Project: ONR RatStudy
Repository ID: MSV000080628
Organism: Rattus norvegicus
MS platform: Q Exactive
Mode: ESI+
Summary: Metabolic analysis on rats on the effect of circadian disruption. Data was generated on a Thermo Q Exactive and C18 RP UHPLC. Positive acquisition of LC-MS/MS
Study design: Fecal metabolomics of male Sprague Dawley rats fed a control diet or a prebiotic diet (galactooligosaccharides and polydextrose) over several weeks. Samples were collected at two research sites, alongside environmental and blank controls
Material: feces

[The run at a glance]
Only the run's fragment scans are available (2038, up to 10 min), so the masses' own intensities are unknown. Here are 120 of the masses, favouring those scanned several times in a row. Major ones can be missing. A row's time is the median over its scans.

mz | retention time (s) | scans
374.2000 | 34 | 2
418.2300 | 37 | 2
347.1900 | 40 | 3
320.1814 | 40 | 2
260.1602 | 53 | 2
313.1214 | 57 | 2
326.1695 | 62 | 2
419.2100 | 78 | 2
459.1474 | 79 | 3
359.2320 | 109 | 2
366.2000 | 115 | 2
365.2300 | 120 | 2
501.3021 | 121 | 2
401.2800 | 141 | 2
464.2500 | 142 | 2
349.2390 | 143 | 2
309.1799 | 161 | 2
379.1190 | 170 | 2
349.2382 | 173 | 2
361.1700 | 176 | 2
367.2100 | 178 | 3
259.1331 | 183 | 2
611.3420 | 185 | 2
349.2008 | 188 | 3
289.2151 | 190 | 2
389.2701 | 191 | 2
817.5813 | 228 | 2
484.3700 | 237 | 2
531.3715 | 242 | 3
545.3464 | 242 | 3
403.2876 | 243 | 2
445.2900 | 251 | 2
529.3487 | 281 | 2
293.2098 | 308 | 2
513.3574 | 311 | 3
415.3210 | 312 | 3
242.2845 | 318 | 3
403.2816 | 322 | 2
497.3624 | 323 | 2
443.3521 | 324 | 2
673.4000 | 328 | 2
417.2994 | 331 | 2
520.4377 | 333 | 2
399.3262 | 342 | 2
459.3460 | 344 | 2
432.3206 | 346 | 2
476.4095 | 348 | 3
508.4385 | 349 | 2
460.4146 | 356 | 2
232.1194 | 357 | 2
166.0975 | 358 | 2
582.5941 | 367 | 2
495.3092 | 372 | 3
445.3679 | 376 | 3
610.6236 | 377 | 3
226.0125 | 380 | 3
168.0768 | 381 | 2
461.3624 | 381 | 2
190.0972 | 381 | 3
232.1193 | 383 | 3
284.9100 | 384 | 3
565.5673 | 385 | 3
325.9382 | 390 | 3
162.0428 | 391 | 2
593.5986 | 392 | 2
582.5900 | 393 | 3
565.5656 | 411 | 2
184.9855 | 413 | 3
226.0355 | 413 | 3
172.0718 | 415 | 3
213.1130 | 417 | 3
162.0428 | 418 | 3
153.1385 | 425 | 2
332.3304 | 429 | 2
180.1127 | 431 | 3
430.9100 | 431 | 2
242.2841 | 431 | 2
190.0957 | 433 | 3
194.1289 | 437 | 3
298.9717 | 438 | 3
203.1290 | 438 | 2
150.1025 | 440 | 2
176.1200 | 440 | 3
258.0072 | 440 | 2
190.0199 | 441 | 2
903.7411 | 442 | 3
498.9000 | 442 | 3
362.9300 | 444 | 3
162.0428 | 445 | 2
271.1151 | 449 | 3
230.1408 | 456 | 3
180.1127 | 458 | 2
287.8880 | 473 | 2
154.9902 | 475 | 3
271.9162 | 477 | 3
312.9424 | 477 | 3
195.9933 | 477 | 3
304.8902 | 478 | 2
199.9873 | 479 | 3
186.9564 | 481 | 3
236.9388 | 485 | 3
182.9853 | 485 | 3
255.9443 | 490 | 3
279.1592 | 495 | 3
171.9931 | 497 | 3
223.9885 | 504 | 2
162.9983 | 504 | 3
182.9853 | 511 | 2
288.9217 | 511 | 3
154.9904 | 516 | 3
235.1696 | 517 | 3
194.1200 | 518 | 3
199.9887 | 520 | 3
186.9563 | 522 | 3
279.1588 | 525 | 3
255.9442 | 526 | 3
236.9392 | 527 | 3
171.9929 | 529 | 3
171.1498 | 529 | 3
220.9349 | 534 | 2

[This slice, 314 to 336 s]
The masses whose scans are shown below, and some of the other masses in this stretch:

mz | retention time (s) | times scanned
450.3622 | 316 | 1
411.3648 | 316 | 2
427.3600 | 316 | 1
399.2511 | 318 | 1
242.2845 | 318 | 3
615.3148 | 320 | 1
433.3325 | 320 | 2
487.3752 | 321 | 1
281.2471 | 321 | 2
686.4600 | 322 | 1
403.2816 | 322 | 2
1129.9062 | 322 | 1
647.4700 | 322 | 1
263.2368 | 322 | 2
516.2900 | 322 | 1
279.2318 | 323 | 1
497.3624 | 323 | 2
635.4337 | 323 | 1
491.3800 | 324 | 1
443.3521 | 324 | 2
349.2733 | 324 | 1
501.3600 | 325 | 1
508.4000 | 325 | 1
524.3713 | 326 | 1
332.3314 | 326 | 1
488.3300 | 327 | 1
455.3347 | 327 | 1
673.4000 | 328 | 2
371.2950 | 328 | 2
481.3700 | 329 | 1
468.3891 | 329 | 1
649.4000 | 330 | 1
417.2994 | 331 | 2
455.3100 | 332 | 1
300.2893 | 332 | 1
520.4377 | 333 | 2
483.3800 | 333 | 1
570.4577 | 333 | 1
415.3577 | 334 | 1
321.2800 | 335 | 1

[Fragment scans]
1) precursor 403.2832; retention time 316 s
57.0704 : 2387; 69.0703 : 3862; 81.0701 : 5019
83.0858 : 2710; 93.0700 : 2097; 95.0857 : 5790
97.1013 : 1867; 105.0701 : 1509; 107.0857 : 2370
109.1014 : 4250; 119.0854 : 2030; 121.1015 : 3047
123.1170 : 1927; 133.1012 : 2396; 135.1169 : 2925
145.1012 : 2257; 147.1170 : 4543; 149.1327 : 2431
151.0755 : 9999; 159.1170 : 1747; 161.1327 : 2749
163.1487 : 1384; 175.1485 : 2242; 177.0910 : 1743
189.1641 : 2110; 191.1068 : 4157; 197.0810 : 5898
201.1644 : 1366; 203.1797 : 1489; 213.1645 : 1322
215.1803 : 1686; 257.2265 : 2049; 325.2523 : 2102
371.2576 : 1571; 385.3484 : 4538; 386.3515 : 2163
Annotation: Precursor loses CH4O to 371.2576, C6H10O4 to 257.2265. The ion is C25H39O4+. A better scan would help confirm this.

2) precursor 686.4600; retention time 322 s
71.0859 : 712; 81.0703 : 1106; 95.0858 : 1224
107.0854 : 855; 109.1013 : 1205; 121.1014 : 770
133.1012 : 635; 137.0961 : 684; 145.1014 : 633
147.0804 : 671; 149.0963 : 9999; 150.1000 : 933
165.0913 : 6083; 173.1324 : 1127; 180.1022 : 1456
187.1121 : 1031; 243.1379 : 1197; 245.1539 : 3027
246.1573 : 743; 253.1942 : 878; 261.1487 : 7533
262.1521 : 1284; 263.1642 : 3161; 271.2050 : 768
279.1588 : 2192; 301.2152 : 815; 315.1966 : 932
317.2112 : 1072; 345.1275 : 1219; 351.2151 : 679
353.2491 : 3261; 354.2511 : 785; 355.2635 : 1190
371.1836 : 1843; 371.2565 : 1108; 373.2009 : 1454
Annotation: Tentative composition C40H64NO8+. A better scan would help confirm this.

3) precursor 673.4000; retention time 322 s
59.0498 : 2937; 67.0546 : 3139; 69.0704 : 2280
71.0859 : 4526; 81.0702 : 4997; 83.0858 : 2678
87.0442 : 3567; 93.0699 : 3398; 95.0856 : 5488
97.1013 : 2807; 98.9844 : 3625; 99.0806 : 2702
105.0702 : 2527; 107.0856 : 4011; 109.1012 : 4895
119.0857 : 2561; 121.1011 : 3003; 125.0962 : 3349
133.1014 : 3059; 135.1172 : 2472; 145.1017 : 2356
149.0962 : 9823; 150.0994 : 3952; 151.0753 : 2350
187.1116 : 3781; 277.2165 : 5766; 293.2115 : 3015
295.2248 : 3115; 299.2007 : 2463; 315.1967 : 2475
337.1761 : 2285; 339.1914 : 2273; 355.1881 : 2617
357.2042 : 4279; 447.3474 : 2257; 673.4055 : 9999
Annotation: Low-mass fragments fit 109.1012 C8H13+, 107.0856 C8H11+, 95.0856 C7H11+, 81.0702 C6H9+, 71.0859 C5H11+.

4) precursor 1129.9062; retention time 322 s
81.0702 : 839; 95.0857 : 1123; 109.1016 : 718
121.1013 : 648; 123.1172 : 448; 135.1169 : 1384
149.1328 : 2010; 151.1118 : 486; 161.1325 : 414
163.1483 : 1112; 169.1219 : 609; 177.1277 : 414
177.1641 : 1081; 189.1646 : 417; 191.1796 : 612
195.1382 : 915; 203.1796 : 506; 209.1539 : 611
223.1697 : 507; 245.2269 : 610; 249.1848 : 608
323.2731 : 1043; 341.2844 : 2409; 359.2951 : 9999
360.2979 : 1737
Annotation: Low-mass fragments fit 163.1483 C12H19+, 149.1328 C11H17+, 135.1169 C10H15+, 95.0857 C7H11+, 81.0702 C6H9+.

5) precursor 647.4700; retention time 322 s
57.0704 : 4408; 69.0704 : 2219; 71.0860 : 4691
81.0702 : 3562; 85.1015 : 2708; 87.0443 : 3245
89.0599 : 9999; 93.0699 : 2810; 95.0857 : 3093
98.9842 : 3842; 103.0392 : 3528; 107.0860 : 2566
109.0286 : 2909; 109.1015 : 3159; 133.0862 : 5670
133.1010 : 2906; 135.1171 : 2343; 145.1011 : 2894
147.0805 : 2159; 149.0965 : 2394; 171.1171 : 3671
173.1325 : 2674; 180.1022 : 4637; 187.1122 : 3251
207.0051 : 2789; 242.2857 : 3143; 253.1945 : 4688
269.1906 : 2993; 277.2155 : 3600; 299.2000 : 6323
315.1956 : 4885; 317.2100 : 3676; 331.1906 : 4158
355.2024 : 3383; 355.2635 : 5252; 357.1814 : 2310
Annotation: Low-mass fragments fit 171.1171 C13H15+, 89.0599 C4H9O2+, 81.0702 C6H9+, 71.0860 C5H11+, 57.0704 C4H9+. Possible markers: 89.0599 (polyethylene glycol unit).

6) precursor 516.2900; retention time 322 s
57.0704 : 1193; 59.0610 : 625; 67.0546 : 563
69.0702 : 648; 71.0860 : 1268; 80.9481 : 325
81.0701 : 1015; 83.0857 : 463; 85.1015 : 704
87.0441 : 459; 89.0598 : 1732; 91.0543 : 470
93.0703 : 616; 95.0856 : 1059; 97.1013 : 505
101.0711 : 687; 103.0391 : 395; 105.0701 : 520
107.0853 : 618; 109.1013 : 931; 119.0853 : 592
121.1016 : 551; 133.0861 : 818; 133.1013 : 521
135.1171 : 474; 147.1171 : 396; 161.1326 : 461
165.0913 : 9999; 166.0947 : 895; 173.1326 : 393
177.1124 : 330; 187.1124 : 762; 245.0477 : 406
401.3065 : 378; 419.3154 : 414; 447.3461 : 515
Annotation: Low-mass fragments fit 95.0856 C7H11+, 89.0598 C4H9O2+, 81.0701 C6H9+, 71.0860 C5H11+, 57.0704 C4H9+. Possible markers: 89.0598 (polyethylene glycol unit).

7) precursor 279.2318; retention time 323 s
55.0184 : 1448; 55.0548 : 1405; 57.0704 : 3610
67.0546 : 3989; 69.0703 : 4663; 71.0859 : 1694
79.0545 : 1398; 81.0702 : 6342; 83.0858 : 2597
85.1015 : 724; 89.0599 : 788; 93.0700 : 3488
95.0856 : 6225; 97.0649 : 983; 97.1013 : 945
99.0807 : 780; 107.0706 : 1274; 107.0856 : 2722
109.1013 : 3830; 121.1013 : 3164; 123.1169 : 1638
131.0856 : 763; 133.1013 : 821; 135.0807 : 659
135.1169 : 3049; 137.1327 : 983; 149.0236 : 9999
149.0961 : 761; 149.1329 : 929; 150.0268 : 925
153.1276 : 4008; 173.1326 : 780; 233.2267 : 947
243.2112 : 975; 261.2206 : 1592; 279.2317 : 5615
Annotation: Precursor loses H2O to 261.2206. The ion is C18H31O2+. Class: Fatty Acyls.

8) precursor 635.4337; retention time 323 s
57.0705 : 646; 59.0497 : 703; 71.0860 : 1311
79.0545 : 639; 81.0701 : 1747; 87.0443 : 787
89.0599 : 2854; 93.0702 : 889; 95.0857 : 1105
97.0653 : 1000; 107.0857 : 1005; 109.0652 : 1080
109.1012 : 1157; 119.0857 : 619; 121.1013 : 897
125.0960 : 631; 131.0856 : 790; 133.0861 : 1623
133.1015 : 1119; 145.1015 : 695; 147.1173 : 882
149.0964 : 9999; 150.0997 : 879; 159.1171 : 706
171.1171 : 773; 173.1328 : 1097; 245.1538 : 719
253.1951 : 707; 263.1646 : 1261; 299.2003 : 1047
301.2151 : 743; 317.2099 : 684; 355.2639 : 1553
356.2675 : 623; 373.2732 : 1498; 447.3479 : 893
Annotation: Tentative composition C31H64NaO11+. Another ion of the same compound would help confirm this.

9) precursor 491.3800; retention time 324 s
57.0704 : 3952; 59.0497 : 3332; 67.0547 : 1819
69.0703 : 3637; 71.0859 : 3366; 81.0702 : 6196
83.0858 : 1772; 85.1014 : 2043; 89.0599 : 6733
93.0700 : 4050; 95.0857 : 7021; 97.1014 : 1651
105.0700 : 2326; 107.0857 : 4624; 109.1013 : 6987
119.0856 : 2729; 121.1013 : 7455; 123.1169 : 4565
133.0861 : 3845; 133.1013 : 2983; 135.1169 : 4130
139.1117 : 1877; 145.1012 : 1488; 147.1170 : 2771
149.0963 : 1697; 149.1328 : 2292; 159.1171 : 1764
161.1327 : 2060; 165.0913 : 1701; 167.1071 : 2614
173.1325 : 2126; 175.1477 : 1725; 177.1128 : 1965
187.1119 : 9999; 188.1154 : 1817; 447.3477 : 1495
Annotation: Low-mass fragments fit 121.1013 C9H13+, 109.1013 C8H13+, 95.0857 C7H11+, 89.0599 C4H9O2+, 81.0702 C6H9+. Possible markers: 89.0599 (polyethylene glycol unit). Ranked ion formulas (unconfirmed): C24H51N4O6+ 0.25.

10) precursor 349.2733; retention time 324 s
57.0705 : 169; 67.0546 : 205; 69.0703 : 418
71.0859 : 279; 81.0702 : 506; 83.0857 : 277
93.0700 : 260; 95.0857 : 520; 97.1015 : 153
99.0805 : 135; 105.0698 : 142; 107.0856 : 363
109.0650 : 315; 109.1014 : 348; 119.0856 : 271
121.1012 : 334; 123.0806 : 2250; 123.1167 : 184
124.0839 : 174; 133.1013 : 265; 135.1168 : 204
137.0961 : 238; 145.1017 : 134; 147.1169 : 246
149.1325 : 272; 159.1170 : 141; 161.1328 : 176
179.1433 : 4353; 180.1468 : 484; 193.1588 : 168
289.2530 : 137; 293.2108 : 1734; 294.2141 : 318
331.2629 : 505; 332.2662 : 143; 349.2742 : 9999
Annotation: Precursor loses H2O to 331.2629, C4H8 to 293.2108. Tentatively 12,15-Epoxy-13,14-dimethyleicosa-10,12,14-trienoic acid, CCCCCc1oc(C=CCCCCCCCCC(=O)O)c(C)c1C or a related isomer (C22H36O3, [M+H]+).

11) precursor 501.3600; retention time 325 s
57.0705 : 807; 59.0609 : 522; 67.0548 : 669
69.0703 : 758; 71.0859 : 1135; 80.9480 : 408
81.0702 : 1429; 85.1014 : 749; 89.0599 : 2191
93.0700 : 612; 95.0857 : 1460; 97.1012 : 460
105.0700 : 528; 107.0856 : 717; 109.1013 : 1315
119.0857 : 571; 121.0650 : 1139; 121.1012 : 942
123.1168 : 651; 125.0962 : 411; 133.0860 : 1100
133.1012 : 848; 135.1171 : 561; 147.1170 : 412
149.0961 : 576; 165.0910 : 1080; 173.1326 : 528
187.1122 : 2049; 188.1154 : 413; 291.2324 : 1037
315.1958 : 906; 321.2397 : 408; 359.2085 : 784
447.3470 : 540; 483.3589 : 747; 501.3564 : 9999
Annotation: Tentative composition C31H49O5+. A better scan would help confirm this.

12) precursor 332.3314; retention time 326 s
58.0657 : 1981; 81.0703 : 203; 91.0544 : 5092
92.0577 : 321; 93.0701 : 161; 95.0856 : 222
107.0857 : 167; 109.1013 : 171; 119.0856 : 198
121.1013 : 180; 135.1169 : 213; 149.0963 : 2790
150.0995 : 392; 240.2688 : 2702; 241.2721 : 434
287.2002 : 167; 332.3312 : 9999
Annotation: Likely Benzyl-dimethyl-tetradecylammonium, CCCCCCCCCCCCCC[N+](C)(C)Cc1ccccc1 or a close isomer (C23H42N, [M]+).

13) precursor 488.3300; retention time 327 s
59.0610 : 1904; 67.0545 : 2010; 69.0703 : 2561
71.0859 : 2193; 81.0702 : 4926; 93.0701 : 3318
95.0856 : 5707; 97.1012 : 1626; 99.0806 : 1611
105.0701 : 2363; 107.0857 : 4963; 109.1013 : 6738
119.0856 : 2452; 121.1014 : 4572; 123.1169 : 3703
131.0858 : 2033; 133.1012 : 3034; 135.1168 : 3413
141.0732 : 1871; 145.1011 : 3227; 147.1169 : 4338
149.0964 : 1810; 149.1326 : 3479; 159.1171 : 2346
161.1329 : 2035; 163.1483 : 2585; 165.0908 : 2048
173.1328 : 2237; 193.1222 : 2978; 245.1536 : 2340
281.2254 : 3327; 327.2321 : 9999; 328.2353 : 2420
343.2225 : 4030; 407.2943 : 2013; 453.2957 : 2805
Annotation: Low-mass fragments fit 121.1014 C9H13+, 109.1013 C8H13+, 107.0857 C8H11+, 95.0856 C7H11+, 81.0702 C6H9+. Ranked ion formulas (unconfirmed): C28H46N3O2S+ 0.12.

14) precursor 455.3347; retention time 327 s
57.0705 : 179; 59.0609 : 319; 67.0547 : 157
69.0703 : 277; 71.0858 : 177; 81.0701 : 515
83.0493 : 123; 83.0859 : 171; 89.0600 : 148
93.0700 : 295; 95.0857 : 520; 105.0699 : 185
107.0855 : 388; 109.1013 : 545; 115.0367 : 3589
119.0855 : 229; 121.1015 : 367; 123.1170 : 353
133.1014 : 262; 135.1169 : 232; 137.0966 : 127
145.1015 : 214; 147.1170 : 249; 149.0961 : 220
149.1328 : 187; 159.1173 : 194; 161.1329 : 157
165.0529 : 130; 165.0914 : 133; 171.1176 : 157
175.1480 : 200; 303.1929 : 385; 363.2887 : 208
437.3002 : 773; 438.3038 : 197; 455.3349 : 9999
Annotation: Tentative composition C24H48NaO6+. A better scan would help confirm this.

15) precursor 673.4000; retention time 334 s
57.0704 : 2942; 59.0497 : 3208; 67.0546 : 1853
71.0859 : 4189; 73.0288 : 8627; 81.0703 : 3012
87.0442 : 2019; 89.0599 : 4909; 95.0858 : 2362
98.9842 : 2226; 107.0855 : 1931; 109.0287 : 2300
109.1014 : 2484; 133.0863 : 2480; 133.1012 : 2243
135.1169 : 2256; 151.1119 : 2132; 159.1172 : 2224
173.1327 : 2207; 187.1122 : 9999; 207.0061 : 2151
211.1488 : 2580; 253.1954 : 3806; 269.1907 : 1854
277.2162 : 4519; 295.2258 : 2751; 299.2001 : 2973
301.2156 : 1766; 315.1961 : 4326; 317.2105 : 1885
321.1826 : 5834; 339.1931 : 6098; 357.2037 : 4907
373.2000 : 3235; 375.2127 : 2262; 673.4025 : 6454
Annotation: Low-mass fragments fit 89.0599 C4H9O2+, 81.0703 C6H9+, 73.0288 C3H5O2+, 71.0859 C5H11+, 59.0497 C3H7O+. Possible markers: 89.0599 (polyethylene glycol unit).

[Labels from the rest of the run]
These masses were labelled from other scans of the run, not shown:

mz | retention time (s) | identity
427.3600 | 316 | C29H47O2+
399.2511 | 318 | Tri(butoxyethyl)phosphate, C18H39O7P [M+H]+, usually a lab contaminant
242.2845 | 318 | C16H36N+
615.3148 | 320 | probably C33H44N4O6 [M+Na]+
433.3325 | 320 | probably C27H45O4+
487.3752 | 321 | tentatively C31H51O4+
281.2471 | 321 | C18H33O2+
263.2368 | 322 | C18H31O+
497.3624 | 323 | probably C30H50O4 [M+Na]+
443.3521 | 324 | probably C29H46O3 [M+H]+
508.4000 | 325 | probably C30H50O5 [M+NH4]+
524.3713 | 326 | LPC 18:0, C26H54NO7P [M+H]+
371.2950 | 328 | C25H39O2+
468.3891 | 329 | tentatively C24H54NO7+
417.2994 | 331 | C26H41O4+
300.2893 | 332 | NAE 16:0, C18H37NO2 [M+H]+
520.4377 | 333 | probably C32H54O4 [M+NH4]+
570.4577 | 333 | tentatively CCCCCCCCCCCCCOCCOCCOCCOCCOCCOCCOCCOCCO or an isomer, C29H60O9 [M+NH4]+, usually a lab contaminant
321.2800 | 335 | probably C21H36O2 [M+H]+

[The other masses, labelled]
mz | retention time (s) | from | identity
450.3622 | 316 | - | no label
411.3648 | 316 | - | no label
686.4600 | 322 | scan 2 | tentatively C40H64NO8+
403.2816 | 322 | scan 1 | probably C25H39O4+
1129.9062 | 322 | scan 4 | no label
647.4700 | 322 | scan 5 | no label
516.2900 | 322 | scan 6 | no label
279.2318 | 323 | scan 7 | C18H31O2+
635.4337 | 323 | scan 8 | tentatively C31H64NaO11+
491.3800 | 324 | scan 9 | no label
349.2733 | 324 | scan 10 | tentatively 12,15-Epoxy-13,14-dimethyleicosa-10,12,14-trienoic acid or an isomer, C22H36O3 [M+H]+
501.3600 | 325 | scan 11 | tentatively C31H49O5+
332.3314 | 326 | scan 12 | likely Benzyl-dimethyl-tetradecylammonium or an isomer, C23H42N [M]+, usually a lab contaminant
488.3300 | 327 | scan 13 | no label
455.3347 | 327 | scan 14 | tentatively C24H48NaO6+
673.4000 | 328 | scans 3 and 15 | no label
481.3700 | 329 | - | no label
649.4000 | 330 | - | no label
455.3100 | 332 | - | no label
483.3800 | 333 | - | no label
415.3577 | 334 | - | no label